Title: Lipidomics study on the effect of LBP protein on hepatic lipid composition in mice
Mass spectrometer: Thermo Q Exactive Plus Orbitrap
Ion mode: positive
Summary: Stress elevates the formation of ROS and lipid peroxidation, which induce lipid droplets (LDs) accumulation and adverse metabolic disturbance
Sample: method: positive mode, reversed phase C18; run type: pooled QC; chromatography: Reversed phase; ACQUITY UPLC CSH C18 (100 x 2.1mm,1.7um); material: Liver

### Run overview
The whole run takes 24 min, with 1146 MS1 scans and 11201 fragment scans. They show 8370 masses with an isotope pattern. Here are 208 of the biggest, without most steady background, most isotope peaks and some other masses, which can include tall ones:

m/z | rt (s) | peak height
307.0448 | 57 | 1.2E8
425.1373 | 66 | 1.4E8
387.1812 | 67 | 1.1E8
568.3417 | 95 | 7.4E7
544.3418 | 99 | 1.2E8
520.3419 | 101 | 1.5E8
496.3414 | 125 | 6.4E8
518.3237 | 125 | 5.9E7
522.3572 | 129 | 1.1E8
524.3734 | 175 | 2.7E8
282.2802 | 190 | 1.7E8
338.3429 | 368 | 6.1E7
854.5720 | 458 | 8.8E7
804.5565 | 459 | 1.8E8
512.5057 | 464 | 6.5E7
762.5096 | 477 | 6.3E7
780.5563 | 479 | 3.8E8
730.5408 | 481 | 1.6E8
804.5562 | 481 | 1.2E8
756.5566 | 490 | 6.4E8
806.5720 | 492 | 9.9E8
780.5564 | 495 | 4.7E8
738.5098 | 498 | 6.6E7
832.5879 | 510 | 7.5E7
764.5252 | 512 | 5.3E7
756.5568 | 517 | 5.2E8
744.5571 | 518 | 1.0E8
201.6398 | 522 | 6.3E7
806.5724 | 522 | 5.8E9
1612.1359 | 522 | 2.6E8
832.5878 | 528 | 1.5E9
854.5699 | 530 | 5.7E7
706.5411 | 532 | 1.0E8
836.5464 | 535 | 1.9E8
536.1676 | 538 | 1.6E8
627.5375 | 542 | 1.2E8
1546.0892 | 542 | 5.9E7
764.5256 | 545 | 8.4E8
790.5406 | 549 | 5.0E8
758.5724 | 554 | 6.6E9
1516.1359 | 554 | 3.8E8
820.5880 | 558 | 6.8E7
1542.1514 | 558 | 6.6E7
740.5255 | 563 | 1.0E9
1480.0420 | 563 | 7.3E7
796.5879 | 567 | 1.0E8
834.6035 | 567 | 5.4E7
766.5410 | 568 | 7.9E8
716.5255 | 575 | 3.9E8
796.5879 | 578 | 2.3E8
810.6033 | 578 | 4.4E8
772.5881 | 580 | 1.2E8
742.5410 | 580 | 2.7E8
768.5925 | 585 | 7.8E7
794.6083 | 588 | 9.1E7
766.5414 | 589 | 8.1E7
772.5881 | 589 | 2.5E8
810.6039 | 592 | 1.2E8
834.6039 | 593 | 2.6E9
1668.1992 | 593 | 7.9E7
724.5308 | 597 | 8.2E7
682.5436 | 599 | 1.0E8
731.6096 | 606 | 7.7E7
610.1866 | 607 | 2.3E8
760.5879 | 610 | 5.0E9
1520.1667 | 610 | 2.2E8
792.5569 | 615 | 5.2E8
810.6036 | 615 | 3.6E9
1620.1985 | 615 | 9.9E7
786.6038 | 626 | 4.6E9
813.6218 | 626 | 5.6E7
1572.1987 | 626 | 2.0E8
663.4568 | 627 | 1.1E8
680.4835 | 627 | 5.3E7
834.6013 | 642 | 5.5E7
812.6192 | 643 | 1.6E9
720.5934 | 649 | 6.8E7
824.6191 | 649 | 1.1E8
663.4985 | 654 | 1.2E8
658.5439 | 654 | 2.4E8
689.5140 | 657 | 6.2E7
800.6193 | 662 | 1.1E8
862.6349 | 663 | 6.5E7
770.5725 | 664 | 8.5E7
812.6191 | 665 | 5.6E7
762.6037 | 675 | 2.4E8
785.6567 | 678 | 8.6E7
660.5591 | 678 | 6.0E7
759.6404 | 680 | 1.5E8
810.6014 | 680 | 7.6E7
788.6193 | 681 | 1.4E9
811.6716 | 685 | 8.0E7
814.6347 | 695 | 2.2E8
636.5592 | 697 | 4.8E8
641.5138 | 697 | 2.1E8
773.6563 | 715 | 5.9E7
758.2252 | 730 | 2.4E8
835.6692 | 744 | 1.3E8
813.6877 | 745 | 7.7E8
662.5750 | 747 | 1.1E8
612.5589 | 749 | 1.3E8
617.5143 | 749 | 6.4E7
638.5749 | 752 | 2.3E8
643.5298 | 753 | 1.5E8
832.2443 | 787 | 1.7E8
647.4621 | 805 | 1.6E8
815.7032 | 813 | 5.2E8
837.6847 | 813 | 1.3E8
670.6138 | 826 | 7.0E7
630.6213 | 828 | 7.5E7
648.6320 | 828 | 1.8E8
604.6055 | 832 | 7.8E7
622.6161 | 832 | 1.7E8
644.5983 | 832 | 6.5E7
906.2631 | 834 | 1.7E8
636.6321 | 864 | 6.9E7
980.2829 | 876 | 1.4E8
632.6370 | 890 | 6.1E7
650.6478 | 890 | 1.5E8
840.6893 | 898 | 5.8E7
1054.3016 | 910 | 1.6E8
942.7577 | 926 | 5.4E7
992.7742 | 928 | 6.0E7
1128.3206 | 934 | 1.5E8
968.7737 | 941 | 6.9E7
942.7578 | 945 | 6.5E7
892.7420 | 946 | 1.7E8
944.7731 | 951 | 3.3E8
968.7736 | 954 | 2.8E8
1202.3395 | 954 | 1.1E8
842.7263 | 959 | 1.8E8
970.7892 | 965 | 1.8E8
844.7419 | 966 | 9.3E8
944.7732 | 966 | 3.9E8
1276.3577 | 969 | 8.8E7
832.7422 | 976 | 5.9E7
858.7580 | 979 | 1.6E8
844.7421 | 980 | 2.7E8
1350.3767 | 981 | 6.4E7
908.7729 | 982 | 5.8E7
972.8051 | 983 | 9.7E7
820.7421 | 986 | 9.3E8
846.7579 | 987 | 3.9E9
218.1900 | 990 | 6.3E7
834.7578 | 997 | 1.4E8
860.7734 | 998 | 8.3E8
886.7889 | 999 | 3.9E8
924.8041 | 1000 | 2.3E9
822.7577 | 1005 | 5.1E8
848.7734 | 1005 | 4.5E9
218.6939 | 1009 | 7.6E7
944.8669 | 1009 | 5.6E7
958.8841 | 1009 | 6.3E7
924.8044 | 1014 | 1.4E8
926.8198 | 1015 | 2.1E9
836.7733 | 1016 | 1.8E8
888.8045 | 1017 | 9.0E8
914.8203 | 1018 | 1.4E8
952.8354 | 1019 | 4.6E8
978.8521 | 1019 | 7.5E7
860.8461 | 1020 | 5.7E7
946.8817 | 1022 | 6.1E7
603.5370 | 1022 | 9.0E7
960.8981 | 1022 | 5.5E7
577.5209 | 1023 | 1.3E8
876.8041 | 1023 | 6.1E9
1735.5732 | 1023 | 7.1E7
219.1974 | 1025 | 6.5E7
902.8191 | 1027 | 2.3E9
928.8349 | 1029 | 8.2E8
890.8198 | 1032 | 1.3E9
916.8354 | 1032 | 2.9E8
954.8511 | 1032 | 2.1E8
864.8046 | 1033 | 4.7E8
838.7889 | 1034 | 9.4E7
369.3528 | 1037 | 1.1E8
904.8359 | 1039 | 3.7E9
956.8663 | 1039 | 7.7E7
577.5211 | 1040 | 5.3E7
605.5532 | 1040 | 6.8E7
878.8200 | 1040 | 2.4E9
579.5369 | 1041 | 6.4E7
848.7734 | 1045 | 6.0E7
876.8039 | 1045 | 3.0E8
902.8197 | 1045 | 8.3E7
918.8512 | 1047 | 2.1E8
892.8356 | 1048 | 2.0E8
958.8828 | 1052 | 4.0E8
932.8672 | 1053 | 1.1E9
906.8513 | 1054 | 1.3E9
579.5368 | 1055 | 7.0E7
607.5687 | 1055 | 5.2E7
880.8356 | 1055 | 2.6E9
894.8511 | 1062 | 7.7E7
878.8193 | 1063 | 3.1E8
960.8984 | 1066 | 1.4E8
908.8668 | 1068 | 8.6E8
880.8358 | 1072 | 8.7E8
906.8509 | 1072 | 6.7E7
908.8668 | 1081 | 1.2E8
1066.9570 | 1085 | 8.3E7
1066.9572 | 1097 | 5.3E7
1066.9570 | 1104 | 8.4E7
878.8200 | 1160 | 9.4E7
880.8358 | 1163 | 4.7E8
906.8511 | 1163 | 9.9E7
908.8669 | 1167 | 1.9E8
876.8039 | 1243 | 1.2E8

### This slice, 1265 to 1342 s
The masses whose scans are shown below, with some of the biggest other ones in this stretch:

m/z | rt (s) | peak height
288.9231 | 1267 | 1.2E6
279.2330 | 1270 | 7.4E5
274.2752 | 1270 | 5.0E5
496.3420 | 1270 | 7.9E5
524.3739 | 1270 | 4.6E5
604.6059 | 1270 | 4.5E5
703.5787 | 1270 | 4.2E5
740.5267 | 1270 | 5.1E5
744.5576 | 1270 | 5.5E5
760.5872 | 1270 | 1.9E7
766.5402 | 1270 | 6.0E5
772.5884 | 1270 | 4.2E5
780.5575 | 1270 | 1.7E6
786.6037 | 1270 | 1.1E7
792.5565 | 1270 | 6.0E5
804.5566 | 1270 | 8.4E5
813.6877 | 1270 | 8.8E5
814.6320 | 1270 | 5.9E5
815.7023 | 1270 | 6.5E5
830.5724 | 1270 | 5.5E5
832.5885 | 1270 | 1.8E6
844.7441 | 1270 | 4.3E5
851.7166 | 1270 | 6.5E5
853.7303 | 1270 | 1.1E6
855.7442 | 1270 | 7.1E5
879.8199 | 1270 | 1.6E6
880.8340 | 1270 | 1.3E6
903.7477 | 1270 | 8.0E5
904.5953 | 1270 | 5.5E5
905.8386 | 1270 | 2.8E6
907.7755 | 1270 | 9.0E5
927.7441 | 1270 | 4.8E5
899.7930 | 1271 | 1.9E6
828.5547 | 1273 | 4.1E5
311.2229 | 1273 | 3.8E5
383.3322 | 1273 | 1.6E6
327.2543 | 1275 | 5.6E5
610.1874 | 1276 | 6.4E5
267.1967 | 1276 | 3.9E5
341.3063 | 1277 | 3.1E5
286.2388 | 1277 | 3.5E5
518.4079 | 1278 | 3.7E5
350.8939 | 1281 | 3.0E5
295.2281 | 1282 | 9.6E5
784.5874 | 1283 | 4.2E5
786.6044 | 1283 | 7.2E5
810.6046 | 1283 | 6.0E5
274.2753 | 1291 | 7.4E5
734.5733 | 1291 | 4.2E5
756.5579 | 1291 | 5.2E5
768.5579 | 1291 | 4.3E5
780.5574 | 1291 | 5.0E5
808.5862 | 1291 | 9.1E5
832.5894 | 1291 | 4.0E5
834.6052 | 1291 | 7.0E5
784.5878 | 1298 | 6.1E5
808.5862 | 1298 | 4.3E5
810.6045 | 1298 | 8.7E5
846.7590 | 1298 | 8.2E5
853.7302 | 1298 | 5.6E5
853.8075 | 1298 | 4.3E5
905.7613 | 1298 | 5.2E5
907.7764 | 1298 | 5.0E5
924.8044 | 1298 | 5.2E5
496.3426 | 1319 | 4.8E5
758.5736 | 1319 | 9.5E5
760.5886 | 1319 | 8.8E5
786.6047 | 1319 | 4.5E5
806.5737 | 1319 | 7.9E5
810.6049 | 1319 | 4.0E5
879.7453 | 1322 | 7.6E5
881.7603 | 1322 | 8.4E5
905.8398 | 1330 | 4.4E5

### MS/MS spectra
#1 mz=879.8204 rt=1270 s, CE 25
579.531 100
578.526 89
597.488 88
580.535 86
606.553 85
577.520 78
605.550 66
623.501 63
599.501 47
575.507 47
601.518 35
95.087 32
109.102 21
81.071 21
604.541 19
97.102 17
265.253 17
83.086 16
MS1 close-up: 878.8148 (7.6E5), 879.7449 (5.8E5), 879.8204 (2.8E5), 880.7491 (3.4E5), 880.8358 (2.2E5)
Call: Best ion formula, uncertain: C54H107N2O6+. This ion alone may not settle the call. The spectrum may be mixed.
Peaks: 81.071 C6H9+; 83.086 C6H11+; 95.087 C7H11+; 97.102 C7H13+; 109.102 C8H13+; 577.520 C32H69N2O6+; 580.535 C36H70NO4+; 597.488 C34H65N2O6+; 601.518 C34H69N2O6+; 605.550 C34H73N2O6+; 606.553 C38H72NO4+

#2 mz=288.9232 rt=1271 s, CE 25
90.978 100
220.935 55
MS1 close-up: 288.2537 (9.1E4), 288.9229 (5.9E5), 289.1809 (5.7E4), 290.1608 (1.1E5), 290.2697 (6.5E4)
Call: Likely inorganic or metal-containing ion.

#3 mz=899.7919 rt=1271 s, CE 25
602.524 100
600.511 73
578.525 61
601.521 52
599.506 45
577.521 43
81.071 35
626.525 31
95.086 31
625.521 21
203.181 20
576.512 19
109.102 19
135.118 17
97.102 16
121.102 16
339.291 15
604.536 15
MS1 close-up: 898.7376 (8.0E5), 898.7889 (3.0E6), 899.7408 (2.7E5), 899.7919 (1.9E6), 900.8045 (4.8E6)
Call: The ion is C57H104NO6+. The selected precursor is its M+1 isotope peak.

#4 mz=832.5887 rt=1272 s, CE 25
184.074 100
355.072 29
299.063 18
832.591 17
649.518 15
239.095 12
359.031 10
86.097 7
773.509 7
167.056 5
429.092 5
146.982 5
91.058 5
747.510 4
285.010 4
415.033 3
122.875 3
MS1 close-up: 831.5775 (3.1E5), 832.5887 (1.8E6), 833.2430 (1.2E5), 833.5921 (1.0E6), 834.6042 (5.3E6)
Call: Likely formula C48H82NO8P ([M+H]+, ion C48H83NO8P+). Class: Glycerophospholipids. This scan alone may not settle the call.
Peaks: 86.097 C5H12N+; 184.074 C5H15NO4P+; 239.095 C15H13NO2+•; 832.591 precursor

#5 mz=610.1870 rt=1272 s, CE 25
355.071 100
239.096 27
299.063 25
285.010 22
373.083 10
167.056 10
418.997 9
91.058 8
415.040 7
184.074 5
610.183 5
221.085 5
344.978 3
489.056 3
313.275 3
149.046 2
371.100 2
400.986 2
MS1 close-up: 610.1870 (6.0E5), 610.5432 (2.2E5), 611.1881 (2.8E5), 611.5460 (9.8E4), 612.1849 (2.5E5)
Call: Likely siloxane background ion.

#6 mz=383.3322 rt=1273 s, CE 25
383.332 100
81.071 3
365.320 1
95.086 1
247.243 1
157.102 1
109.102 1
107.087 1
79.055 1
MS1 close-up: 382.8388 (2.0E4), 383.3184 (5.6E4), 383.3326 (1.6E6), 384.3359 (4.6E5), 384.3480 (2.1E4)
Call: Likely formula C27H42O ([M+H]+, ion C27H43O+). Class: Steroids and steroid derivatives.
Candidates, with the chance of each: 3,5-cholestadien-7-one, CC(C)CCCC(C)C1CCC2C3C(=O)C=C4C=CCCC4(C)C3CCC12C as [M+H]+, p=0.51; CC(C)CCCC(C)C1CCC2C3=CC=C4CC(=O)CCC4(C)C3CCC21C as [M+H]+, p=0.13; 7-Oxocholesterol, CC(C)CCCC(C)C1CCC2C3C(=O)C=C4CC(O)CCC4(C)C3CCC12C as [M+H-H2O]+, p=0.04; CC(C)CCCC(C)C1CCC2C3C(C=O)=C4C=CCCC4(C)C3CCC12C as [M+H]+, p=0.04; other, p=0.28
Peaks: 79.055 C6H7+; 81.071 C6H9+; 95.086 C7H11+; 107.087 C8H11+; 109.102 C8H13+; 157.102 C12H13+; 247.243 C18H31+; 383.332 precursor

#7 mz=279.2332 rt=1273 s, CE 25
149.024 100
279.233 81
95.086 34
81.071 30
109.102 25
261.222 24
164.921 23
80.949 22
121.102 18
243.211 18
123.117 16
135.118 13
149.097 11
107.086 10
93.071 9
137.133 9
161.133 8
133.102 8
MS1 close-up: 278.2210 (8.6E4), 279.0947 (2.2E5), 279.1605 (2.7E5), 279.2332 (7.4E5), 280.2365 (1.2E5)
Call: The ion is C18H31O2+.

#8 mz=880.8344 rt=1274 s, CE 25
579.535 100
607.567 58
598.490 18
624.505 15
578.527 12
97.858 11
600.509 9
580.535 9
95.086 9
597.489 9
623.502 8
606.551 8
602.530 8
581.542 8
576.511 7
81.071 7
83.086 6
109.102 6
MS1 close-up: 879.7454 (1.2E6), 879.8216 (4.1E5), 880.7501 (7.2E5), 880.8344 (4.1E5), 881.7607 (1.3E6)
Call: The ion is C55H110NO6+. The spectrum may be mixed.

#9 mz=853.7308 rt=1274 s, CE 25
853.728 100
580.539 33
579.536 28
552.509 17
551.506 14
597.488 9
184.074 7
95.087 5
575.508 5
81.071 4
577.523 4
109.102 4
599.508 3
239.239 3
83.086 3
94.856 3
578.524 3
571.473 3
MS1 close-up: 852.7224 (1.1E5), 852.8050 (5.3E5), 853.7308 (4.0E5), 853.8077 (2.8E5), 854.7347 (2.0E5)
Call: Best ion formula, uncertain: C53H98NaO6+.
Peaks: 81.071 C6H9+; 83.086 C6H11+; 95.087 C7H11+; 109.102 C8H13+; 239.239 C16H31O+; 571.473 C35H64NaO4+; 575.508 C37H67O4+; 579.536 C35H72NaO4+; 597.488 C37H66NaO4+; 853.728 precursor

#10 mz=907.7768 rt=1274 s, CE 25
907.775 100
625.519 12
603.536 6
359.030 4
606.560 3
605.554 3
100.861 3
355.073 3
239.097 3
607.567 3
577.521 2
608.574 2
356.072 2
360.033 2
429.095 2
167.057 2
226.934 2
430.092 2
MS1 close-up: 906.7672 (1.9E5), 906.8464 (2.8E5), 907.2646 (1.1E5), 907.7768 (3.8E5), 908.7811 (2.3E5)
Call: Likely formula C57H104O6 ([M+Na]+, ion C57H104NaO6+). Class: Glycerolipids.
Peaks: 167.057 C5H11O6+; 577.521 C35H70NaO4+; 603.536 C37H72NaO4+; 607.567 C37H76NaO4+; 625.519 C39H70NaO4+; 907.775 precursor

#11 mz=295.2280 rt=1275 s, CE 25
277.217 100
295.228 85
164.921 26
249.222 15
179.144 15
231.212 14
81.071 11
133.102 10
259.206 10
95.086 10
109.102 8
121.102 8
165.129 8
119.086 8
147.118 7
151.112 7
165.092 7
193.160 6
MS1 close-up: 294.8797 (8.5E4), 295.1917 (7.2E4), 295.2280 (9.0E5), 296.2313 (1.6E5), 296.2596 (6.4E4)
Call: The ion is C18H31O3+.

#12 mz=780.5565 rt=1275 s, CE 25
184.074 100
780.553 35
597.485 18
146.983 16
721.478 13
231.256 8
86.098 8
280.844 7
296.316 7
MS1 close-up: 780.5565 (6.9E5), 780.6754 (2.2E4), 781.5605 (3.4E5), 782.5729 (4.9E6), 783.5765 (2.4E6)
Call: Best ion formula, uncertain: C42H80NNaO8P+. Class: Glycerophospholipids.
Peaks: 86.098 C5H12N+; 146.983 C2H5NaO4P+; 780.553 precursor

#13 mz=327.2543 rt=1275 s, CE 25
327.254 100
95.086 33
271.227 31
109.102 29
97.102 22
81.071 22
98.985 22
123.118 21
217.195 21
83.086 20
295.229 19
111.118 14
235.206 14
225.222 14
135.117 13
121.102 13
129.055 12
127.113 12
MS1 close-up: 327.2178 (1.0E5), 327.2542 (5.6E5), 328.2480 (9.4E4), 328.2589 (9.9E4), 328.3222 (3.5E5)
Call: The ion is C19H35O4+. This scan alone may not settle the call.
Peaks: 81.071 C6H9+; 83.086 C6H11+; 95.086 C7H11+; 97.102 C7H13+; 109.102 C8H13+; 111.118 C8H15+; 121.102 C9H13+; 123.118 C9H15+; 127.113 C8H15O+; 129.055 C6H9O3+; 135.117 C10H15+; 295.229 C18H31O3+ (loss of CH4O); 327.254 precursor

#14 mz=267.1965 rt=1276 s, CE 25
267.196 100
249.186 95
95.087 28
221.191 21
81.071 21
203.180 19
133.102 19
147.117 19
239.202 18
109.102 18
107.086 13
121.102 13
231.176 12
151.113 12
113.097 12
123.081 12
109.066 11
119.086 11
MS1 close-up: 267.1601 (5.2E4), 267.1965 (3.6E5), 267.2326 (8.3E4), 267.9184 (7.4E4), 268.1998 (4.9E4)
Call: The ion is C16H27O3+.
Peaks: 81.071 C6H9+; 95.087 C7H11+; 107.086 C8H11+; 109.066 C7H9O+; 109.102 C8H13+; 113.097 C7H13O+; 119.086 C9H11+; 121.102 C9H13+; 123.081 C8H11O+; 133.102 C10H13+; 147.117 C11H15+; 151.113 C10H15O+; 221.191 C15H25O+ (loss of CH2O2); 231.176 C16H23O+ (loss of 2 H2O); 239.202 C15H27O2+ (loss of CO); 267.196 precursor

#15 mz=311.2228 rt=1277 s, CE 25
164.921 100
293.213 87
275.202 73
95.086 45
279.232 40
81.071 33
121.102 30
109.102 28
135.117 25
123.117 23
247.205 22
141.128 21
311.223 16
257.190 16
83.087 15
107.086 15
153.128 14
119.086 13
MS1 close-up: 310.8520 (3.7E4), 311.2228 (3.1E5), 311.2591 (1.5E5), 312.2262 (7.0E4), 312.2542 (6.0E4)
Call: The ion is C18H31O4+.
Peaks: 81.071 C6H9+; 83.087 C6H11+; 95.086 C7H11+; 107.086 C8H11+; 109.102 C8H13+; 119.086 C9H11+; 121.102 C9H13+; 123.117 C9H15+; 135.117 C10H15+; 141.128 C9H17O+; 153.128 C10H17O+; 275.202 C18H27O2+ (loss of 2 H2O); 293.213 C18H29O3+ (loss of H2O); 311.223 precursor

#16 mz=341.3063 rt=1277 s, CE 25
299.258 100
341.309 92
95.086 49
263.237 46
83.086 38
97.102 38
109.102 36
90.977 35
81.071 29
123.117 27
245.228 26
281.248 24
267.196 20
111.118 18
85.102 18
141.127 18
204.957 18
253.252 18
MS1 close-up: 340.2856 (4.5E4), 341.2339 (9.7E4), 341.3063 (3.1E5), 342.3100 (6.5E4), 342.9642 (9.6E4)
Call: Likely formula C21H40O3 ([M+H]+, ion C21H41O3+).
Peaks: 81.071 C6H9+; 83.086 C6H11+; 85.102 C6H13+; 95.086 C7H11+; 97.102 C7H13+; 109.102 C8H13+; 111.118 C8H15+; 123.117 C9H15+; 245.228 C18H29+; 341.309 precursor

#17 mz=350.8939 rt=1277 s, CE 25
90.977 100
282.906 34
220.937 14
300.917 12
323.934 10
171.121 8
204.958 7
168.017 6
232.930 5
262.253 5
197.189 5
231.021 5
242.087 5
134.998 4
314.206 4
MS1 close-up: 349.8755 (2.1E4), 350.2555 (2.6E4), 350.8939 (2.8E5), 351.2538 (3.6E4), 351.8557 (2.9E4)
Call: Likely inorganic or metal-containing ion.

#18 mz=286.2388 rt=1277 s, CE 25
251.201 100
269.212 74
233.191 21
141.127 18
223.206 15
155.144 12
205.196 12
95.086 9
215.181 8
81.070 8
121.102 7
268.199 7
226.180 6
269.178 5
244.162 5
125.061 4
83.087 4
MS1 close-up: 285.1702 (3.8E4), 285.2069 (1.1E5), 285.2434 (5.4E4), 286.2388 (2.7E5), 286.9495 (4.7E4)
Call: Likely formula C16H28O3 ([M+NH4]+, ion C16H32NO3+).

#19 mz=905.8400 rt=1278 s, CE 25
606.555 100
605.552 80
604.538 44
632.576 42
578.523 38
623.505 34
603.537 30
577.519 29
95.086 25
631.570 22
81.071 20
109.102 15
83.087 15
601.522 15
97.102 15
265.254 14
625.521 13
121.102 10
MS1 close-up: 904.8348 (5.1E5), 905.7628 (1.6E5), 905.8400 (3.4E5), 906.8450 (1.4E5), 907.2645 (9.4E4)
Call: The ion is C57H110NO6+. The selected precursor is its M+1 isotope peak.

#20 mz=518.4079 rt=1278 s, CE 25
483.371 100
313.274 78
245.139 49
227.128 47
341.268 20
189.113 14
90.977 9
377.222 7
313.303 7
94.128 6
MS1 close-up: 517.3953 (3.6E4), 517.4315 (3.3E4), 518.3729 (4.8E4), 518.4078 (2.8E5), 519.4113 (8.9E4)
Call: Best ion formula, uncertain: C28H56NO7+. This spectrum alone may not be enough to confirm it.

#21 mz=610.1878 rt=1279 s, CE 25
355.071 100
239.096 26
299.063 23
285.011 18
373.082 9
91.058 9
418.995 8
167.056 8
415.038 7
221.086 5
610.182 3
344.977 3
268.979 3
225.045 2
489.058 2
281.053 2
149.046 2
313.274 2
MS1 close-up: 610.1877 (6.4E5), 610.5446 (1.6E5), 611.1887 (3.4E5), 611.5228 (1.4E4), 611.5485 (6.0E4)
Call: Likely siloxane background ion.

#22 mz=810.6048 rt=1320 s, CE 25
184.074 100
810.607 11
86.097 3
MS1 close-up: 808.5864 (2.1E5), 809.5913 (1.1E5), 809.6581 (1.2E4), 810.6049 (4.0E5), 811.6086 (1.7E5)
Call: Lipid: PC 38:4 (C46H84NO8P, [M+H]+).
Peaks: 184.074 C5H15NO4P+; 810.607 precursor

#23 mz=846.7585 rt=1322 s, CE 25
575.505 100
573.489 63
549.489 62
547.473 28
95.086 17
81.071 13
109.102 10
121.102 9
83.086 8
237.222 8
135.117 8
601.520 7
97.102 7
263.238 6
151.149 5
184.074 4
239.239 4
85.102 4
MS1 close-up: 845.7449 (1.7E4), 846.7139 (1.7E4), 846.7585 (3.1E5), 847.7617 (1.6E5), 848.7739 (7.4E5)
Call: triacylglycerol; TG 50:3; C53H96O6; [M+NH4]+.
Peaks: 81.071 C6H9+; 83.086 C6H11+; 95.086 C7H11+; 97.102 C7H13+; 109.102 C8H13+; 121.102 C9H13+; 135.117 C10H15+; 151.149 C11H19+; 239.239 C16H31O+

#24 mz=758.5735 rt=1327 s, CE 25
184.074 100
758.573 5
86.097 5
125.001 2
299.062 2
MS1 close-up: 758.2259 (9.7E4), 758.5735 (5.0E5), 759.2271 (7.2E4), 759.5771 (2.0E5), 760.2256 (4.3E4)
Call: PC 34:2, C42H80NO8P, [M+H]+; phosphatidylcholine by its class-specific fragments.
Peaks: 86.097 C5H12N+; 184.074 C5H15NO4P+; 758.573 precursor

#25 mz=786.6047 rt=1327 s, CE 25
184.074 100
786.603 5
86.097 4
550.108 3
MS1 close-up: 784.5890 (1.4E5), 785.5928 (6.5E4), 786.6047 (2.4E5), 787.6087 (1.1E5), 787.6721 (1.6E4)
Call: The ion is C44H85NO8P+.
Peaks: 184.074 C5H15NO4P+; 786.603 precursor

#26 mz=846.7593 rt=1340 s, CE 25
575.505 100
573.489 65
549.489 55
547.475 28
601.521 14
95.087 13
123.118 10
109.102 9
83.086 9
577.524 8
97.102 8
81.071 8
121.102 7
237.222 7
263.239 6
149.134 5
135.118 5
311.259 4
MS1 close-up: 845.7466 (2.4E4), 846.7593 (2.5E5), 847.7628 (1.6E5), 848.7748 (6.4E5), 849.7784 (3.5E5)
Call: Lipid: TG 50:3 (C53H96O6, [M+NH4]+).
Peaks: 81.071 C6H9+; 83.086 C6H11+; 95.087 C7H11+; 97.102 C7H13+; 109.102 C8H13+; 121.102 C9H13+; 123.118 C9H15+; 135.118 C10H15+; 149.134 C11H17+; 263.239 C18H31O+; 547.475 C35H63O4+; 577.524 C37H69O4+

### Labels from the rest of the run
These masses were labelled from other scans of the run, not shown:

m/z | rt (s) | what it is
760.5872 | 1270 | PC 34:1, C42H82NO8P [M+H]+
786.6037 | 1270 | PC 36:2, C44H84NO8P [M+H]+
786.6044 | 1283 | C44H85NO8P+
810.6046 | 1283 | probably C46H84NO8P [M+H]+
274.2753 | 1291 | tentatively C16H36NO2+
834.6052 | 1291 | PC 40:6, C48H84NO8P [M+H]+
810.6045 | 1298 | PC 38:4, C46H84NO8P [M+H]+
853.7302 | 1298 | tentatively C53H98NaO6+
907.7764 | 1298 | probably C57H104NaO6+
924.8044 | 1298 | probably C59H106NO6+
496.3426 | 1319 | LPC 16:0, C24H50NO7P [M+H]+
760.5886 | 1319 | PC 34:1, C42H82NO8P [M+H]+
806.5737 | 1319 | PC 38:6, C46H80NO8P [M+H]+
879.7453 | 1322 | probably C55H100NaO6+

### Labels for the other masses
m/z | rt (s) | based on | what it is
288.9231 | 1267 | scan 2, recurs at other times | probably an inorganic or metal-containing ion (perhaps background, or a peak's tail)
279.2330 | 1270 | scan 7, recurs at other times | probably C18H31O2+ (perhaps background, or a peak's tail)
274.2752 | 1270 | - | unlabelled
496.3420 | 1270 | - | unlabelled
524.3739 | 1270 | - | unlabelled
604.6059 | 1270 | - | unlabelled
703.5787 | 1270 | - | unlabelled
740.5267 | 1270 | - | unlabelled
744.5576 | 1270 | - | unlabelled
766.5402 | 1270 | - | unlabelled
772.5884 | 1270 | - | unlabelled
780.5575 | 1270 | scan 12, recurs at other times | tentatively C42H80NNaO8P+ (perhaps background, or a peak's tail)
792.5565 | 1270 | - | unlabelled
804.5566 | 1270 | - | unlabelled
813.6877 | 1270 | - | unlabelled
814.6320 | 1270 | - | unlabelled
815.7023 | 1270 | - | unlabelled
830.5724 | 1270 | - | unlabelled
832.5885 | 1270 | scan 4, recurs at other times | probably C48H82NO8P [M+H]+ (perhaps background, or a peak's tail)
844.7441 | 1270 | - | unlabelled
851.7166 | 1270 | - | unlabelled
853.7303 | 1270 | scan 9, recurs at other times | tentatively C53H98NaO6+ (perhaps background, or a peak's tail)
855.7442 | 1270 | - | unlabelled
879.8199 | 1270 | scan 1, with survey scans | probably an isotope peak of 878.8147, and not the ion that its scan alone suggests
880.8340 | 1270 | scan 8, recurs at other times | probably C55H110NO6+ (the spectrum may be mixed) (perhaps background, or a peak's tail)
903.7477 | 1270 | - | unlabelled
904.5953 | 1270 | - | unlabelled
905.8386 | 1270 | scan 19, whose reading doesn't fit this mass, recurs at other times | unlabelled (perhaps background, or a peak's tail)
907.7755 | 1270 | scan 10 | probably C57H104O6 [M+Na]+
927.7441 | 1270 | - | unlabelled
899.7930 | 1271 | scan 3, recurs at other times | perhaps an isotope peak of C57H104NO6+ (perhaps background, or a peak's tail)
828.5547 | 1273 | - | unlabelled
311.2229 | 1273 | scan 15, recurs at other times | C18H31O4+ (perhaps background, or a peak's tail)
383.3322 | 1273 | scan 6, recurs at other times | probably C27H42O [M+H]+ (perhaps background, or a peak's tail)
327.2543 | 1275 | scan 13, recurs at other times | probably C19H35O4+ (perhaps background, or a peak's tail)
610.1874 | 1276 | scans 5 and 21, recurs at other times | probably a siloxane background ion (perhaps background, or a peak's tail)
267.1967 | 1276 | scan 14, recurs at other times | C16H27O3+ (perhaps background, or a peak's tail)
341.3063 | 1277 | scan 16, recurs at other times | probably C21H40O3 [M+H]+ (perhaps background, or a peak's tail)
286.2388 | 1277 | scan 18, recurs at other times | probably C16H28O3 [M+NH4]+ (perhaps background, or a peak's tail)
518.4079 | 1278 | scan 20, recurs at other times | tentatively C28H56NO7+ (perhaps background, or a peak's tail)
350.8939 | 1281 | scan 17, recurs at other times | probably an inorganic or metal-containing ion (perhaps background, or a peak's tail)
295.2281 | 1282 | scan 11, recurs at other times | probably C18H31O3+ (perhaps background, or a peak's tail)
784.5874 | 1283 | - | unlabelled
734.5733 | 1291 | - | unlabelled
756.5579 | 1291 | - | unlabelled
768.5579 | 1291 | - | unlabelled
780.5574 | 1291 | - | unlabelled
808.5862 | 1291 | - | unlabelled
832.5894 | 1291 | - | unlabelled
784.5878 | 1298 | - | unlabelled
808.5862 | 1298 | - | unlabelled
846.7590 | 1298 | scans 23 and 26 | TG 50:3, C53H96O6 [M+NH4]+
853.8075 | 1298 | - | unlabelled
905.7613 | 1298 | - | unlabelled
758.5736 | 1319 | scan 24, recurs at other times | PC 34:2, C42H80NO8P [M+H]+ (perhaps background, or a peak's tail)
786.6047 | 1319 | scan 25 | C44H85NO8P+
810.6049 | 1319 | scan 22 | PC 38:4, C46H84NO8P [M+H]+
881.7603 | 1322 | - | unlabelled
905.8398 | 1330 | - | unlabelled